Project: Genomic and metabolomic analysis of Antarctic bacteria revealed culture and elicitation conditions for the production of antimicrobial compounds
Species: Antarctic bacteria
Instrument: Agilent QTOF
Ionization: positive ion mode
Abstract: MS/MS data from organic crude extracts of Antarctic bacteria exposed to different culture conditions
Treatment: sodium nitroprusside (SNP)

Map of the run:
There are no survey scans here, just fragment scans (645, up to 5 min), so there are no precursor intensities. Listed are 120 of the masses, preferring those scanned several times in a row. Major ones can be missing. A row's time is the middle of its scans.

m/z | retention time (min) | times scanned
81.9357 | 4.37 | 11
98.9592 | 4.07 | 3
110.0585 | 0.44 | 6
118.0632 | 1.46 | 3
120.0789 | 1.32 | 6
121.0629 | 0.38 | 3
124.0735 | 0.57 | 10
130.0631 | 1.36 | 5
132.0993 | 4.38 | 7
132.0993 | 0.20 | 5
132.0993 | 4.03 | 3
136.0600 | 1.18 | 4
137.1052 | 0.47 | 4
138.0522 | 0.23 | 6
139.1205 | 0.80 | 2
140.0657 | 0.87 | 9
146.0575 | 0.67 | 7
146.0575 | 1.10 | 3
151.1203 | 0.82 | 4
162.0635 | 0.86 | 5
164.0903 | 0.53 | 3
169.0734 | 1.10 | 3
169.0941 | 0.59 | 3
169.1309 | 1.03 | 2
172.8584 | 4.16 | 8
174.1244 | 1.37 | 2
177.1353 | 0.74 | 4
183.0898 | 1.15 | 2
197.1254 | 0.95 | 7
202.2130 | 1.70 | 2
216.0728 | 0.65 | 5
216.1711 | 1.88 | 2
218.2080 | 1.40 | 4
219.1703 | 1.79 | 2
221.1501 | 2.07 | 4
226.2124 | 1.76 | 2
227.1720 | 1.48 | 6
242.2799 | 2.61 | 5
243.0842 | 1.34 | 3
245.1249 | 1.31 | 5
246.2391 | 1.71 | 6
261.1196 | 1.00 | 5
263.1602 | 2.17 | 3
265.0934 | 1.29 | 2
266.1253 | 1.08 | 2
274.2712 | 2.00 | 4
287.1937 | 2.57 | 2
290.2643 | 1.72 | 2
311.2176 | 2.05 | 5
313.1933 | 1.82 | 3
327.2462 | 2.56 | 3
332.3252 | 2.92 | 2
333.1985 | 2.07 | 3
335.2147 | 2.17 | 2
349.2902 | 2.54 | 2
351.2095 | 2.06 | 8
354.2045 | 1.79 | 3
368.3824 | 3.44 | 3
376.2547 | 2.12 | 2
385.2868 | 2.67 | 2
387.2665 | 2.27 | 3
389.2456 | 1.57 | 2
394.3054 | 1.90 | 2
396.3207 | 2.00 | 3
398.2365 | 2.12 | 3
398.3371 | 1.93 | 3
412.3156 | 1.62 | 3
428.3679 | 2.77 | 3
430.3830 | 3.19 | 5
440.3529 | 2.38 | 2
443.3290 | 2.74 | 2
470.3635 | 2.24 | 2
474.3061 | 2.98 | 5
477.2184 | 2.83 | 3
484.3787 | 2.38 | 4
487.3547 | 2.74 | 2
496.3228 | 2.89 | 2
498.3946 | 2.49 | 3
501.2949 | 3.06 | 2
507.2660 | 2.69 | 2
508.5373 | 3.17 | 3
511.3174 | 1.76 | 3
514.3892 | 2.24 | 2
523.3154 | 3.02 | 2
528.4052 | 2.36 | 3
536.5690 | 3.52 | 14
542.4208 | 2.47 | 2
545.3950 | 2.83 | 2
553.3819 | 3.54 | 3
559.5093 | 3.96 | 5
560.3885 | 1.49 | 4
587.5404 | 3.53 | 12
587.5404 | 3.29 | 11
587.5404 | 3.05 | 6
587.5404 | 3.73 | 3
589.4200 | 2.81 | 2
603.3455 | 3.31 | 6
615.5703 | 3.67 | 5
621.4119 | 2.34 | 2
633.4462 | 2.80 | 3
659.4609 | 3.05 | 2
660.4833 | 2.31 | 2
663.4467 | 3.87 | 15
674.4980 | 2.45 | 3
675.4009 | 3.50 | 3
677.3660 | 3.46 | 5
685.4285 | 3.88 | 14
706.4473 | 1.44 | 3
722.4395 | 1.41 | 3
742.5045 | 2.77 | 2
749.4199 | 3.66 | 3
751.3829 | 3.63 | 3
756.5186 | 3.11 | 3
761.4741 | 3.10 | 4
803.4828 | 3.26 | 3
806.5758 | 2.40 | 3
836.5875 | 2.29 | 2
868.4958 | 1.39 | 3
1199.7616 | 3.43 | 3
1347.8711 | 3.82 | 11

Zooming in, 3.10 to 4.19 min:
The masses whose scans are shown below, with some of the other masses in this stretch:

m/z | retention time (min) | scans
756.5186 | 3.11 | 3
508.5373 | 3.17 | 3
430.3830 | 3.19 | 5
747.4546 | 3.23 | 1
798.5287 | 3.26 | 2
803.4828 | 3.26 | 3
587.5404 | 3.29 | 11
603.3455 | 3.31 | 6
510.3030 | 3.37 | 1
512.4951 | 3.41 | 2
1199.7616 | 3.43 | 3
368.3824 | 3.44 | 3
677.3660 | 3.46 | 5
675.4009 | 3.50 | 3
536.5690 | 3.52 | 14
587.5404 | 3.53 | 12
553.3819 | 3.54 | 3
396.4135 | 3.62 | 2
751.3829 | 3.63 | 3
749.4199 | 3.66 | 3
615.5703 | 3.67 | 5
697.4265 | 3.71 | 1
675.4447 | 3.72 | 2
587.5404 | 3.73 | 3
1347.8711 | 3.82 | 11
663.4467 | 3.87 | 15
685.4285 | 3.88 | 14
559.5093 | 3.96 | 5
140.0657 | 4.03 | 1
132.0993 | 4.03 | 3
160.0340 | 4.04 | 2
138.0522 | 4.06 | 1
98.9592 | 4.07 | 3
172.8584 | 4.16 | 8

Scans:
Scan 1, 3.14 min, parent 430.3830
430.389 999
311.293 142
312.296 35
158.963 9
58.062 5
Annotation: Tentatively bis(2-hydroxyethyl)-methyl-(2-octadecanoyloxyethyl)azanium, CCCCCCCCCCCCCCCCCC(=O)OCC[N+](C)(CCO)CCO or a related isomer (C25H52NO4, [M]+). Confidence 0.62.
Fragment ions:
m/z 430.389 precursor
m/z 311.293 C20H39O2+

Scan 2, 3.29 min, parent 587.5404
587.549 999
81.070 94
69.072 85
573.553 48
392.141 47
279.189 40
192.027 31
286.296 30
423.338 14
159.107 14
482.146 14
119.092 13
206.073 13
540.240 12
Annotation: Tentative composition C36H72N2NaO2+. This ion alone may not settle the call.

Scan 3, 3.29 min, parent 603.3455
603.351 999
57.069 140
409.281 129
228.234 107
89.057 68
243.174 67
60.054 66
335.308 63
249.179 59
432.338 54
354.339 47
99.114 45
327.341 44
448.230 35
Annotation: By mass alone: 57.069 C4H9+.

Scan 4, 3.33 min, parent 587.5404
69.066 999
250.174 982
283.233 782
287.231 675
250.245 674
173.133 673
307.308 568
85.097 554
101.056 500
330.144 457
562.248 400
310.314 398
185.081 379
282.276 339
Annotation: Tentative composition C36H72N2NaO2+. This ion alone may not settle the call.

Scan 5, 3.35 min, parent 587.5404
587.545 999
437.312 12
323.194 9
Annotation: Ion formula C36H72N2NaO2+; adduct and structure open. This ion alone may not settle the call.

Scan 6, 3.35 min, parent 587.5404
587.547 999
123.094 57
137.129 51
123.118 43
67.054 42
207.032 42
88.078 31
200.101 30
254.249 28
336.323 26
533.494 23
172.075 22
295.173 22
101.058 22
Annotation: Tentative composition C36H72N2NaO2+. This ion alone may not settle the call.

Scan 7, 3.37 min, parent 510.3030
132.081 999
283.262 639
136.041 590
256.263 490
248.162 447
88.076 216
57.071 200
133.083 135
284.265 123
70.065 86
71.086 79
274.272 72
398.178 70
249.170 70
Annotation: By mass alone: 132.081 C9H10N+, 88.076 C4H10NO+, 71.086 C5H11+, 70.065 C4H8N+, 57.071 C4H9+.

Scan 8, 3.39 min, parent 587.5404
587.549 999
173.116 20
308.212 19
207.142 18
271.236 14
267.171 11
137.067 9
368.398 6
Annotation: C36H72N2NaO2+; most likely C36H72N2O2 as [M+Na]+. No structure assigned. This ion alone may not settle the call. Confidence 0.71.
Fragment ions:
m/z 587.549 precursor
m/z 137.067 C5H10N2NaO+

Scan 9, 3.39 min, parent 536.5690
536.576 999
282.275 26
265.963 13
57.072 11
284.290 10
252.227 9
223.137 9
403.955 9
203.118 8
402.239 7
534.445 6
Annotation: Tentative composition C36H74NO+. A better scan would help confirm this.

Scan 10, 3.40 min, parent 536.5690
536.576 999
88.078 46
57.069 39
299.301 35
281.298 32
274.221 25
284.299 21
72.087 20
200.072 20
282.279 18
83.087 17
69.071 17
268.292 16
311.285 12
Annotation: Ion formula C36H74NO+; adduct and structure open. A better scan would help confirm this.

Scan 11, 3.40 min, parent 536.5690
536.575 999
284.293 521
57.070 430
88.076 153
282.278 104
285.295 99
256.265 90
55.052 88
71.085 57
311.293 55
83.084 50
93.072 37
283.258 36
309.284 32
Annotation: C36H74NO+; most likely C36H73NO as [M+H]+. No structure assigned. A better scan would help confirm this. Confidence 0.90.
Possible structures for C36H73NO [M+H]+ (probability):
0.27 N-octadecyloctadecanamide, CCCCCCCCCCCCCCCCCCNC(=O)CCCCCCCCCCCCCCCCC
0.04 CCCCCCCCCCCCCCCCCCNC(=O)CCCCCCCCCCCCCCC(C)C (in silico)
0.04 16-methyl-N-(16-methylheptadecyl)heptadecanamide, CC(C)CCCCCCCCCCCCCCCNC(=O)CCCCCCCCCCCCCCC(C)C
0.65 not listed
Fragment ions:
m/z 536.575 precursor
m/z 284.293 C18H38NO+
m/z 282.278 C18H36NO+
m/z 256.265 C16H34NO+
m/z 88.076 C4H10NO+
m/z 83.084 C6H11+
m/z 71.085 C5H11+
m/z 57.070 C4H9+

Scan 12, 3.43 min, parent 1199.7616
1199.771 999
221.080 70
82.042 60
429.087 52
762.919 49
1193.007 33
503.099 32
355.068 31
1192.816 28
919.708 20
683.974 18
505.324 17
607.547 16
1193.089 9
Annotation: [M+Na]+ of C73H108O12, probably Antioxidant 1010, CC(C)(C)c1cc(CCC(=O)OCC(COC(=O)CCc2cc(C(C)(C)C)c(O)c(C(C)(C)C)c2)(COC(=O)CCc2cc(C(C)(C)C)c(O)c(C(C)(C)C)c2)COC(=O)CCc2cc(C(C)(C)C)c(O)c(C(C)(C)C)c2)cc(C(C)(C)C)c1O. A better scan would help confirm this. Confidence 0.86.
Possible structures for C73H108O12 [M+Na]+ (probability):
0.86 Antioxidant 1010, CC(C)(C)c1cc(CCC(=O)OCC(COC(=O)CCc2cc(C(C)(C)C)c(O)c(C(C)(C)C)c2)(COC(=O)CCc2cc(C(C)(C)C)c(O)c(C(C)(C)C)c2)COC(=O)CCc2cc(C(C)(C)C)c(O)c(C(C)(C)C)c2)cc(C(C)(C)C)c1O
0.14 not listed
Fragment ions:
m/z 1199.771 precursor
m/z 355.068 C15H15O10+

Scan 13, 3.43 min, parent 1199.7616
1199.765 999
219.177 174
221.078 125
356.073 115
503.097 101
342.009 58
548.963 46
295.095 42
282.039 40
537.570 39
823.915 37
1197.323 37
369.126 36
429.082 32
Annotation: Tentative composition C73H108NaO12+. A better scan would help confirm this. Confidence 0.69.
Fragment ions:
m/z 1199.765 precursor
m/z 221.078 C10H14NaO4+

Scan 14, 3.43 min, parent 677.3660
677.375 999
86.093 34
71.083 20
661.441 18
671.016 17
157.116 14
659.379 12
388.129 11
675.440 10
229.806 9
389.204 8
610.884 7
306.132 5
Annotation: Tentative composition C41H49N4O5+. A better scan would help confirm this.

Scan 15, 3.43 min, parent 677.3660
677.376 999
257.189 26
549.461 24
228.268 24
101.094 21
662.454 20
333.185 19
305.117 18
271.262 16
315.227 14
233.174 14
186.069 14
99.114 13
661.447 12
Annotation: No confident match or formula.

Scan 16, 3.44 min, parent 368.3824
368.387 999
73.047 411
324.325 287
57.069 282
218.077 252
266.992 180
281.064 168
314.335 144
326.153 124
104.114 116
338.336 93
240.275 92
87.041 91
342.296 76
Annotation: By mass alone: 57.069 C4H9+.

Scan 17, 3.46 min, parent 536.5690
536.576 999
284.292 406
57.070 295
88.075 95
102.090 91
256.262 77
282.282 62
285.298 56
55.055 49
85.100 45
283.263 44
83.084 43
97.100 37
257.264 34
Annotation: C36H74NO+; most likely C36H73NO as [M+H]+. No structure assigned. Confidence 0.89. Class: Fatty Acyls. A better scan would help confirm this.
Possible structures for C36H73NO [M+H]+ (probability):
0.27 N-octadecyloctadecanamide, CCCCCCCCCCCCCCCCCCNC(=O)CCCCCCCCCCCCCCCCC
0.04 CCCCCCCCCCCCCCCCCCNC(=O)CCCCCCCCCCCCCCC(C)C (in silico)
0.04 16-methyl-N-(16-methylheptadecyl)heptadecanamide, CC(C)CCCCCCCCCCCCCCCNC(=O)CCCCCCCCCCCCCCC(C)C
0.65 not listed
Fragment ions:
m/z 536.576 precursor
m/z 284.292 C18H38NO+
m/z 256.262 C16H34NO+
m/z 102.090 C5H12NO+
m/z 97.100 C7H13+
m/z 88.075 C4H10NO+
m/z 85.100 C6H13+
m/z 83.084 C6H11+
m/z 57.070 C4H9+
m/z 55.055 C4H7+

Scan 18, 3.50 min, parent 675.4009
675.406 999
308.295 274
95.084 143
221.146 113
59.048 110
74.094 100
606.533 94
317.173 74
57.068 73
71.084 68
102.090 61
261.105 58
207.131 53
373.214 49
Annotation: By mass alone: 71.084 C5H11+, 59.048 C3H7O+, 57.068 C4H9+.

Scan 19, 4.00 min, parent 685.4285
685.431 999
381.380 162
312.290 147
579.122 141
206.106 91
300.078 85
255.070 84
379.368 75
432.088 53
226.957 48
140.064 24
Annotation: Tentative composition C42H63NaO4P+. This ion alone may not settle the call.

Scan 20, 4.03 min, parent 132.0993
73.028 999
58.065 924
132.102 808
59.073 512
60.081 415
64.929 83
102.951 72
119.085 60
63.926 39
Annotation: C6H14NO2+; most likely C6H13NO2 as [M+H]+. No structure assigned. Confidence 0.89.
Possible structures for C6H13NO2 [M+H]+ (probability):
0.11 Alanine betaine, CC(C(=O)[O-])[N+](C)(C)C
0.89 not listed
Fragment ions:
m/z 132.102 precursor
m/z 73.028 C3H5O2+
m/z 60.081 C3H10N+
m/z 58.065 C3H8N+

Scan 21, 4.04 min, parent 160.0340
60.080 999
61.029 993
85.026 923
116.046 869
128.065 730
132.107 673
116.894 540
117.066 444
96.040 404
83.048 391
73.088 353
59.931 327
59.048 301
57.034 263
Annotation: No annotation.

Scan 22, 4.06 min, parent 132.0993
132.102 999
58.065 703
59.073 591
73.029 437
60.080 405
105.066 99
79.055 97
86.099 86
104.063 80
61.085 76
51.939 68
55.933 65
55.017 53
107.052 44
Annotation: By mass alone: 60.080 C3H10N+, 58.065 C3H8N+.

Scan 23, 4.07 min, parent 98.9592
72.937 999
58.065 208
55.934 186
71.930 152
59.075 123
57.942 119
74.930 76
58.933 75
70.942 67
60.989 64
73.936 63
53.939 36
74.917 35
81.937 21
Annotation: Reads as inorganic or metal-containing ion. Confidence 0.80.

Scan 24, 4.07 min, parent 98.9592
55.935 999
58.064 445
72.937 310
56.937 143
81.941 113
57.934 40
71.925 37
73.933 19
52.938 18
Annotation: Reads as inorganic or metal-containing ion. Confidence 0.80.

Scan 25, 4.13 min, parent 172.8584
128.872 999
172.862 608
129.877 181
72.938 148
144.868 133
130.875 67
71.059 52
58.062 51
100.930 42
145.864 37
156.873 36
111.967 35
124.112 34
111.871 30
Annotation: Reads as inorganic or metal-containing ion. Confidence 0.80.

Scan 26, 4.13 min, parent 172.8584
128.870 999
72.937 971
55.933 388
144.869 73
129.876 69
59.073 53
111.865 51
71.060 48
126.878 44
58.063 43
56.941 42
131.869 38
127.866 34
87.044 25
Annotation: Reads as inorganic or metal-containing ion. Confidence 0.80.

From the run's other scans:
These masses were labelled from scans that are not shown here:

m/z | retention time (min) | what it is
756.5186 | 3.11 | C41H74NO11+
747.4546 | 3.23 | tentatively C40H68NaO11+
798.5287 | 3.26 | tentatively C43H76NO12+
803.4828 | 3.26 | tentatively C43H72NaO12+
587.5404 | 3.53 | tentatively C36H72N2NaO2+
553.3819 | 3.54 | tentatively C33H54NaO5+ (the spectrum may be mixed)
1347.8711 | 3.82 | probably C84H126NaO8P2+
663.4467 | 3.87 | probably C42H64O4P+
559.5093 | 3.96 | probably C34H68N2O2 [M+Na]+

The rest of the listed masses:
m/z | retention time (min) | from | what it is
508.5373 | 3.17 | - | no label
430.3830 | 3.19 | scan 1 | tentatively bis(2-hydroxyethyl)-methyl-(2-octadecanoyloxyethyl)azanium or an isomer, C25H52NO4 [M]+, usually a lab contaminant
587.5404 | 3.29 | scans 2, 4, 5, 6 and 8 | probably C36H72N2O2 [M+Na]+
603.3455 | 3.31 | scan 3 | no label
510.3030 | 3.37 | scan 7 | no label
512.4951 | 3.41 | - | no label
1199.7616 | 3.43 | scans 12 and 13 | likely Antioxidant 1010, C73H108O12 [M+Na]+, usually a lab contaminant
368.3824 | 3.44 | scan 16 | no label
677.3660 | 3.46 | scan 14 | tentatively C41H49N4O5+
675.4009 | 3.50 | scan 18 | no label
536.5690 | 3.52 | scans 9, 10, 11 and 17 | probably C36H73NO [M+H]+
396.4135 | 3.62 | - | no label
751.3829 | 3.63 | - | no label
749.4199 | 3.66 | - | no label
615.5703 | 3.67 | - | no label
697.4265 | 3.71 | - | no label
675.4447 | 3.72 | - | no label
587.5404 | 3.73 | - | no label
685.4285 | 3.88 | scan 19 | tentatively C42H63NaO4P+
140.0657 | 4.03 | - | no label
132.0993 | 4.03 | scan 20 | probably C6H13NO2 [M+H]+
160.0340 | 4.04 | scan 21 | no label
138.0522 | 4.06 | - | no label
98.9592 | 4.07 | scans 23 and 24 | probably an inorganic or metal-containing ion
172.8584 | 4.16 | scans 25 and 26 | probably an inorganic or metal-containing ion